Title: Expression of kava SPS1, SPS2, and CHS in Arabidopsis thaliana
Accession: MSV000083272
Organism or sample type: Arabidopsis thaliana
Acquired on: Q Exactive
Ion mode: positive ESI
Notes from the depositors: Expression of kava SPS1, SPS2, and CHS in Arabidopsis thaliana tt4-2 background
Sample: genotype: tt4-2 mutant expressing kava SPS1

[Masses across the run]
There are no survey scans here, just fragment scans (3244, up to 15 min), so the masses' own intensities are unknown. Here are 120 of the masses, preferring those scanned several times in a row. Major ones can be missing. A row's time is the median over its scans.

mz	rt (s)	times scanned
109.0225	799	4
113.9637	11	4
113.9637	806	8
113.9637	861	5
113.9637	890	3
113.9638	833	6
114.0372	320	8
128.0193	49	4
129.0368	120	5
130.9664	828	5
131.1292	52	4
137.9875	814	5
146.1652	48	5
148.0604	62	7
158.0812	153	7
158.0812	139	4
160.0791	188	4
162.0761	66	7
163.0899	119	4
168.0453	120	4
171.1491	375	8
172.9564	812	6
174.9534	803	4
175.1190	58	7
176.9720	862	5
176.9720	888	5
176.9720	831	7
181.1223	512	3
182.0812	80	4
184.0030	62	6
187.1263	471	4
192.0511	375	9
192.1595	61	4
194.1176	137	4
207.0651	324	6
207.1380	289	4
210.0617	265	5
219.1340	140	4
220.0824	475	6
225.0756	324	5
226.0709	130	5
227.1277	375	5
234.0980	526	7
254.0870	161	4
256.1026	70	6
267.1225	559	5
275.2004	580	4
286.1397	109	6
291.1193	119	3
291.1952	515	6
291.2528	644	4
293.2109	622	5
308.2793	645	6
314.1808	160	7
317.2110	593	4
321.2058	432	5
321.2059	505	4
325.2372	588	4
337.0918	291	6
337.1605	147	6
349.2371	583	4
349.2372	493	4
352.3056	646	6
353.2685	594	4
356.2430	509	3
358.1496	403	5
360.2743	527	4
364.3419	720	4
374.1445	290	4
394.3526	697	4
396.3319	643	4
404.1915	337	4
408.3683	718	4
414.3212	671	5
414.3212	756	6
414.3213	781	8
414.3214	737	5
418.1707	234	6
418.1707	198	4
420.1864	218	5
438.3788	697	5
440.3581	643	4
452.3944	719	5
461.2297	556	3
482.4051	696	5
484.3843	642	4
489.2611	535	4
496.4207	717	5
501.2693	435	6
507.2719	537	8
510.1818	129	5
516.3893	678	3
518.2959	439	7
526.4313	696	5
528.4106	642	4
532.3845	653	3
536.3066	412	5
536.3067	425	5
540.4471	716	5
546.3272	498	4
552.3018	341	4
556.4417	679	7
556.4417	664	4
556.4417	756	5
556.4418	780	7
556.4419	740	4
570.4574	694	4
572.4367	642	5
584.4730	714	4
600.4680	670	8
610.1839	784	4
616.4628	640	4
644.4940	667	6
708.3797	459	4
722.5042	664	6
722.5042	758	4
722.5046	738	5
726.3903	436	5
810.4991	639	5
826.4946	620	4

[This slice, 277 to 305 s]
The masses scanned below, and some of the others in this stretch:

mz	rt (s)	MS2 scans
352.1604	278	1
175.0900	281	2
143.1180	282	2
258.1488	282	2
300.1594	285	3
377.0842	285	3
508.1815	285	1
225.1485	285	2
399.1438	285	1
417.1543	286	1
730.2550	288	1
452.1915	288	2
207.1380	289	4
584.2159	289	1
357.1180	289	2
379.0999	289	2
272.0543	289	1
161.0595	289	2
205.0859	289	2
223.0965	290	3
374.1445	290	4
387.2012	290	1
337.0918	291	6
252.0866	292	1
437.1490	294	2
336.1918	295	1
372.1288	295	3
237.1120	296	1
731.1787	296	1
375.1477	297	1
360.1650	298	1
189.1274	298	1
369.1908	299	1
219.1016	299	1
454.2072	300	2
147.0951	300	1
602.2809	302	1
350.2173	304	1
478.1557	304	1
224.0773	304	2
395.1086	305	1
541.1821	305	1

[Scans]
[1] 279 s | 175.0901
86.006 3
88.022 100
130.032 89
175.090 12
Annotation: Tentatively N,N-dimethylmorpholine-4-carbothioamide, CN(C)C(=S)N1CCOCC1 (C7H14N2OS, [M+H]+). Confidence 0.60.
Peak formulas, by exact mass: 175.090 C7H15N2OS+ (precursor); 130.032 C5H8NOS+; 88.022 C3H6NS+
Ranked candidates for C7H14N2OS [M+H]+: 0.60 N,N-dimethylmorpholine-4-carbothioamide, CN(C)C(=S)N1CCOCC1; 0.40 other

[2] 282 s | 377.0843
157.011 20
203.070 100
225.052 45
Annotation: Best ion formula, uncertain: C16H18NaO9+. Confidence 0.66.
Peak formulas, by exact mass: 225.052 C12H10NaO3+; 203.070 C12H11O3+; 157.011 C4H6NaO5+

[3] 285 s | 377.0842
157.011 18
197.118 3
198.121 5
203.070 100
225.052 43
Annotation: Best ion formula, uncertain: C16H18NaO9+. Confidence 0.66.
Peak formulas, by exact mass: 225.052 C12H10NaO3+; 203.070 C12H11O3+; 157.011 C4H6NaO5+

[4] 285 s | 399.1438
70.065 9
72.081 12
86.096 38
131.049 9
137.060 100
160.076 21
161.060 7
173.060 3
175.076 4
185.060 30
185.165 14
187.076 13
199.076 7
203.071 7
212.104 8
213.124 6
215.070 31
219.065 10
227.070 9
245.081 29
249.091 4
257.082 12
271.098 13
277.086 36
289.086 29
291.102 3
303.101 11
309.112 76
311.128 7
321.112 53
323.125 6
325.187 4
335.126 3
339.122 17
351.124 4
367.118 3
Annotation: Losses from the precursor: C2H4O2 to 339.122. Fragments with one fitting formula: 137.060 C8H9O2+, 86.096 C5H12N+, 72.081 C4H10N+, 70.065 C4H8N+. Possible markers: 86.096 (leucine or isoleucine immonium).

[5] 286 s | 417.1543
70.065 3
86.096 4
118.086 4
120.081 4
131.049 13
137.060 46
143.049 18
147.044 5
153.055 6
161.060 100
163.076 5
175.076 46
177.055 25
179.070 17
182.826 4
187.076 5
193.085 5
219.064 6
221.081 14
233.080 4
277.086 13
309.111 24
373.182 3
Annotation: Ion C22H25O8+, likely [M+H]+ of C22H24O8; structure open. Confidence 0.74.
Peak formulas, by exact mass: 221.081 C12H13O4+; 187.076 C12H11O2+; 179.070 C10H11O3+; 177.055 C10H9O3+; 175.076 C11H11O2+; 163.076 C10H11O2+; 161.060 C10H9O2+; 153.055 C8H9O3+; 147.044 C9H7O2+; 143.049 C10H7O+; 137.060 C8H9O2+; 131.049 C9H7O+

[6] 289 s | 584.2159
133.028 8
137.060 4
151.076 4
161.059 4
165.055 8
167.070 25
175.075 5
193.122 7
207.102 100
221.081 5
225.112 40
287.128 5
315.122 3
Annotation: Fragments with one fitting formula: 167.070 C9H11O3+. Ranked ion formulas (unconfirmed): C21H39NNaO16+, score 0.39.

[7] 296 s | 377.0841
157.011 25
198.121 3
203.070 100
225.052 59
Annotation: Best ion formula, uncertain: C16H18NaO9+. Confidence 0.66.
Peak formulas, by exact mass: 225.052 C12H10NaO3+; 203.070 C12H11O3+; 157.011 C4H6NaO5+

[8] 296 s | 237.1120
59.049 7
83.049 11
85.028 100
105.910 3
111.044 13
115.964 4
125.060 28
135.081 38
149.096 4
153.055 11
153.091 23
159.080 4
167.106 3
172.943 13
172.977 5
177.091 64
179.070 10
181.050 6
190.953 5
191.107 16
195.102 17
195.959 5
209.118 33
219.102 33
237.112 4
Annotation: Ion C13H17O4+, likely [M+H]+ of C13H16O4; structure open. Confidence 0.80.
Peak formulas, by exact mass: 237.112 C13H17O4+ (precursor); 219.102 C13H15O3+; 209.118 C12H17O3+; 195.102 C11H15O3+; 191.107 C12H15O2+; 181.050 C9H9O4+; 179.070 C10H11O3+; 177.091 C11H13O2+; 159.080 C11H11O+; 153.091 C9H13O2+; 153.055 C8H9O3+; 135.081 C9H11O+; 125.060 C7H9O2+; 111.044 C6H7O2+; 85.028 C4H5O2+; 83.049 C5H7O+; 59.049 C3H7O+
Ranked candidates for C13H16O4 [M+H]+: 0.08 CC1(C)CC(=O)C2=C(C1)OC1OC(=O)CC21C; 0.05 CC1(C)CC(=O)C2=C(C1)OC1(C)OC(=O)CC21; 0.87 other

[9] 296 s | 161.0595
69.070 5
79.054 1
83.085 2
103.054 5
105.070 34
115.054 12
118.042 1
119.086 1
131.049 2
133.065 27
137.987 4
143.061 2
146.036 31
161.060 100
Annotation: [M+H-H2O]+ of C10H10O3; a weak lead is 2-Methoxycinnamic acid, COc1ccccc1C=CC(=O)O or something close to it. Confidence 0.69. Class: Cinnamic acids and derivatives.
Peak formulas, by exact mass: 161.060 C10H9O2+ (precursor); 146.036 C9H6O2+•; 133.065 C9H9O+; 131.049 C9H7O+; 115.054 C9H7+; 105.070 C8H9+; 103.054 C8H7+
Ranked candidates for C10H10O3 [M+H-H2O]+: 0.32 2-Methoxycinnamic acid, COc1ccccc1C=CC(=O)O; 0.08 Coniferyl aldehyde, COc1cc(C=CC=O)ccc1O; 0.03 2-ethenyl-6-methoxybenzoic acid, C=Cc1cccc(OC)c1C(=O)O; 0.03 3-(methoxymethylidene)-1-benzofuran-2-ol, COC=C1c2ccccc2OC1O; 0.54 other

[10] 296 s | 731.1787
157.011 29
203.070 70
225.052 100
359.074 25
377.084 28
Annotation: Best ion formula, uncertain: C32H36NaO18+. Confidence 0.58.
Peak formulas, by exact mass: 377.084 C16H18NaO9+; 359.074 C16H16NaO8+; 225.052 C12H10NaO3+; 203.070 C12H11O3+; 157.011 C4H6NaO5+

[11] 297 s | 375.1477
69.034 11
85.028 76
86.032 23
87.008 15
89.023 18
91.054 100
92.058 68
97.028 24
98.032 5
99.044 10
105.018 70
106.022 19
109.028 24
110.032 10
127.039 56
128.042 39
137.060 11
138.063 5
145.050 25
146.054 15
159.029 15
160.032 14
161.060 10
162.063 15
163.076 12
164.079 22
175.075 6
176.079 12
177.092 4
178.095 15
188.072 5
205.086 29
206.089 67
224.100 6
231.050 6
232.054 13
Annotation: Best ion formula, uncertain: C16H24NO9+. The selected precursor is its M+1 isotope peak. Confidence 0.88.

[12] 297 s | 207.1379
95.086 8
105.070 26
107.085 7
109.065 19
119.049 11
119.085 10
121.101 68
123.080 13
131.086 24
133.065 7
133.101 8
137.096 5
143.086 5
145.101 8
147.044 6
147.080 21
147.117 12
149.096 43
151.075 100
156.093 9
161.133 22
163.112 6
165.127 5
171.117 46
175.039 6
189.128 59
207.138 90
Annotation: Composition C13H19O2+; not identified further. Confidence 1.00.
Peak formulas, by exact mass: 207.138 C13H19O2+ (precursor); 189.128 C13H17O+; 171.117 C13H15+; 165.127 C11H17O+; 163.112 C11H15O+; 161.133 C12H17+; 151.075 C9H11O2+; 149.096 C10H13O+; 147.117 C11H15+; 147.080 C10H11O+; 145.101 C11H13+; 143.086 C11H11+; 137.096 C9H13O+; 133.101 C10H13+; 133.065 C9H9O+; 131.086 C10H11+; 123.080 C8H11O+; 121.101 C9H13+; 119.085 C9H11+; 119.049 C8H7O+; 109.065 C7H9O+; 107.085 C8H11+; 105.070 C8H9+; 95.086 C7H11+

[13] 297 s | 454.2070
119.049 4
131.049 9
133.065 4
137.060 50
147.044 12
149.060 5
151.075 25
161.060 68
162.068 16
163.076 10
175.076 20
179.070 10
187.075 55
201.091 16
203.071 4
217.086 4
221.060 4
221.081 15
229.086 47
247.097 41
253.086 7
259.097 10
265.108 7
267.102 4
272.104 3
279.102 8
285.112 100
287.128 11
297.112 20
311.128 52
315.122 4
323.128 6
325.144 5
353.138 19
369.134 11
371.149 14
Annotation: Ion C22H32NO9+, likely [M+NH4]+ of C22H28O9; structure open. Confidence 0.97.
Peak formulas, by exact mass: 371.149 C21H23O6+; 369.134 C21H21O6+; 353.138 C21H21O5+; 325.144 C20H21O4+; 323.128 C20H19O4+; 311.128 C19H19O4+; 287.128 C17H19O4+; 265.108 C14H17O5+; 259.097 C15H15O4+; 247.097 C14H15O4+; 229.086 C14H13O3+; 221.081 C12H13O4+; 203.071 C12H11O3+; 201.091 C13H13O2+; 187.075 C12H11O2+; 179.070 C10H11O3+; 175.076 C11H11O2+; 163.076 C10H11O2+; 162.068 C10H10O2+•; 161.060 C10H9O2+; 151.075 C9H11O2+; 149.060 C9H9O2+; 147.044 C9H7O2+; 137.060 C8H9O2+; 131.049 C9H7O+

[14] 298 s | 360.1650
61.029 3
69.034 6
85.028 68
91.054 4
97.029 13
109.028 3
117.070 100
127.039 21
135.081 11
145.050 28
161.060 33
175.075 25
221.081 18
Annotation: Ion C16H26NO8+, likely [M+NH4]+ of C16H22O8; structure open. Confidence 0.97.
Peak formulas, by exact mass: 175.075 C11H11O2+; 161.060 C10H9O2+; 145.050 C6H9O4+; 135.081 C9H11O+; 127.039 C6H7O3+; 117.070 C9H9+; 97.029 C5H5O2+; 91.054 C7H7+; 85.028 C4H5O2+; 69.034 C4H5O+

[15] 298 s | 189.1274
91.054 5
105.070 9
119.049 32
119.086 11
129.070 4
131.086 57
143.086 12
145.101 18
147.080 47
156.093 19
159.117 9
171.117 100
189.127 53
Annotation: Composition C13H17O+; not identified further. Confidence 1.00.
Peak formulas, by exact mass: 189.127 C13H17O+ (precursor); 171.117 C13H15+; 159.117 C12H15+; 156.093 C12H12+•; 147.080 C10H11O+; 145.101 C11H13+; 143.086 C11H11+; 131.086 C10H11+; 119.086 C9H11+; 119.049 C8H7O+; 105.070 C8H9+; 91.054 C7H7+

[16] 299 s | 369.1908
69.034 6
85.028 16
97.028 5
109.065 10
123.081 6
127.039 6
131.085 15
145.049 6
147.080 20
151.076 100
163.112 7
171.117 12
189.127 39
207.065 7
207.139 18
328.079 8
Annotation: Composition C19H29O7+; not identified further. Confidence 0.95.
Peak formulas, by exact mass: 207.139 C13H19O2+; 207.065 C11H11O4+; 189.127 C13H17O+; 171.117 C13H15+; 163.112 C11H15O+; 151.076 C9H11O2+; 147.080 C10H11O+; 145.049 C6H9O4+; 131.085 C10H11+; 127.039 C6H7O3+; 123.081 C8H11O+; 109.065 C7H9O+; 97.028 C5H5O2+; 85.028 C4H5O2+; 69.034 C4H5O+

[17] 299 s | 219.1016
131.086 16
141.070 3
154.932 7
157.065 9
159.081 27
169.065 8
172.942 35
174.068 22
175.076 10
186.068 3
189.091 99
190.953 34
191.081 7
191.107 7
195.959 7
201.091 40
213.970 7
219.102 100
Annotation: Appears at about the same time as scan 8, and the two masses fit one molecule, C13H16O4, as [M+H]+ there and [M+H-H2O]+ here. So this ion is probably C13H15O3+.
Peak formulas, by exact mass: 219.102 C13H15O3+ (precursor); 201.091 C13H13O2+; 191.107 C12H15O2+; 189.091 C12H13O2+; 175.076 C11H11O2+; 174.068 C11H10O2+•; 169.065 C12H9O+; 159.081 C11H11O+; 157.065 C11H9O+; 131.086 C10H11+

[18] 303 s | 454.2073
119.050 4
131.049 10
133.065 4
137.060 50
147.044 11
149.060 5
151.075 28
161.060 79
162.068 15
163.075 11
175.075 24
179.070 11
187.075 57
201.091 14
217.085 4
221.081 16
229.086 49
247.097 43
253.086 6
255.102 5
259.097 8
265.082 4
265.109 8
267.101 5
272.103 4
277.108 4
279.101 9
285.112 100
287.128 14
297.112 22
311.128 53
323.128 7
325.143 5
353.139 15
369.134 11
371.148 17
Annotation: Ion C22H32NO9+, likely [M+NH4]+ of C22H28O9; structure open. Confidence 0.97.
Peak formulas, by exact mass: 371.148 C21H23O6+; 369.134 C21H21O6+; 353.139 C21H21O5+; 325.143 C20H21O4+; 323.128 C20H19O4+; 311.128 C19H19O4+; 287.128 C17H19O4+; 259.097 C15H15O4+; 247.097 C14H15O4+; 229.086 C14H13O3+; 221.081 C12H13O4+; 201.091 C13H13O2+; 187.075 C12H11O2+; 179.070 C10H11O3+; 175.075 C11H11O2+; 163.075 C10H11O2+; 162.068 C10H10O2+•; 161.060 C10H9O2+; 151.075 C9H11O2+; 149.060 C9H9O2+; 147.044 C9H7O2+; 137.060 C8H9O2+; 133.065 C9H9O+; 131.049 C9H7O+

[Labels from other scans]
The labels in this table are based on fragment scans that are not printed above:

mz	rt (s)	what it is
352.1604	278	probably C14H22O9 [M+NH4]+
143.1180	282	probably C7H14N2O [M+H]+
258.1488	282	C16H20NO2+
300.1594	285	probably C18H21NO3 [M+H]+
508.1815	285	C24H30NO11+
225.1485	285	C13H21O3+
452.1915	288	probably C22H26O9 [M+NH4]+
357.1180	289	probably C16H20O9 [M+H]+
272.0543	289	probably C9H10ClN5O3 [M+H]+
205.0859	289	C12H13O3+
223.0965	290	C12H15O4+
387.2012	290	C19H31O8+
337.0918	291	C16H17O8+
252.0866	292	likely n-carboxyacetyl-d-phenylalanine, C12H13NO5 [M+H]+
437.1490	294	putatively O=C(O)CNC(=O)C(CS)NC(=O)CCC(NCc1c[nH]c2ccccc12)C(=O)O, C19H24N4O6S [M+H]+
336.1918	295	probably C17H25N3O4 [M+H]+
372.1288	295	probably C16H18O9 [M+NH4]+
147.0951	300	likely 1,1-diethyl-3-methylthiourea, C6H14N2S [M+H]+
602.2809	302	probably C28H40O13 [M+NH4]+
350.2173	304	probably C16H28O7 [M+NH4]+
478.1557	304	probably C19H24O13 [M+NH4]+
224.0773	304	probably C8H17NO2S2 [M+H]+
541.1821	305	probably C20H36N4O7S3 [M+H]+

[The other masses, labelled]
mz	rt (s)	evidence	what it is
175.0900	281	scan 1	tentatively N,N-dimethylmorpholine-4-carbothioamide, C7H14N2OS [M+H]+
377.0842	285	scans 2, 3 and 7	tentatively C16H18NaO9+
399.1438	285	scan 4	unknown
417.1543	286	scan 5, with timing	probably [M+H-H2O]+ of the molecule that gives 452.1915 (C22H26O9)
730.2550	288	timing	probably [2M+NH4]+ of the molecule that gives 357.1180 (C16H20O9)
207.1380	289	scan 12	C13H19O2+
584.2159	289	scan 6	unknown
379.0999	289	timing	probably [M+Na]+ of the molecule that gives 357.1180 (C16H20O9)
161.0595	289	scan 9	tentatively 2-Methoxycinnamic acid or an isomer, C10H10O3 [M+H-H2O]+
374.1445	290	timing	probably [M+NH4]+ of the molecule that gives 357.1180 (C16H20O9)
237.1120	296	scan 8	probably C13H16O4 [M+H]+
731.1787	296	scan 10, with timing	probably [2M+Na]+ of the molecule that gives 372.1288 (C16H18O9)
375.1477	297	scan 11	perhaps an isotope peak of C16H24NO9+
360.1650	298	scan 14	probably C16H22O8 [M+NH4]+
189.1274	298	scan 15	C13H17O+
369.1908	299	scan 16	C19H29O7+
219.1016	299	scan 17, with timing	probably [M+H-H2O]+ of the molecule that gives 237.1120 (C13H16O4)
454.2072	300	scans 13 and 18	probably C22H28O9 [M+NH4]+
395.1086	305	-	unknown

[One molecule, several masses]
- At 288 s, 2 masses probably come from one molecule, C22H26O9: 452.1915 [M+NH4]+ and 417.1543 [M+H-H2O]+.
- At 289 s, 4 masses probably come from one molecule, C16H20O9: 357.1180 [M+H]+, 379.0999 [M+Na]+, 374.1445 [M+NH4]+ and 730.2550 [2M+NH4]+.
- At 295 s, 2 masses probably come from one molecule, C16H18O9: 372.1288 [M+NH4]+ and 731.1787 [2M+Na]+.
- At 296 s, 2 masses probably come from one molecule, C13H16O4: 237.1120 [M+H]+ and 219.1016 [M+H-H2O]+.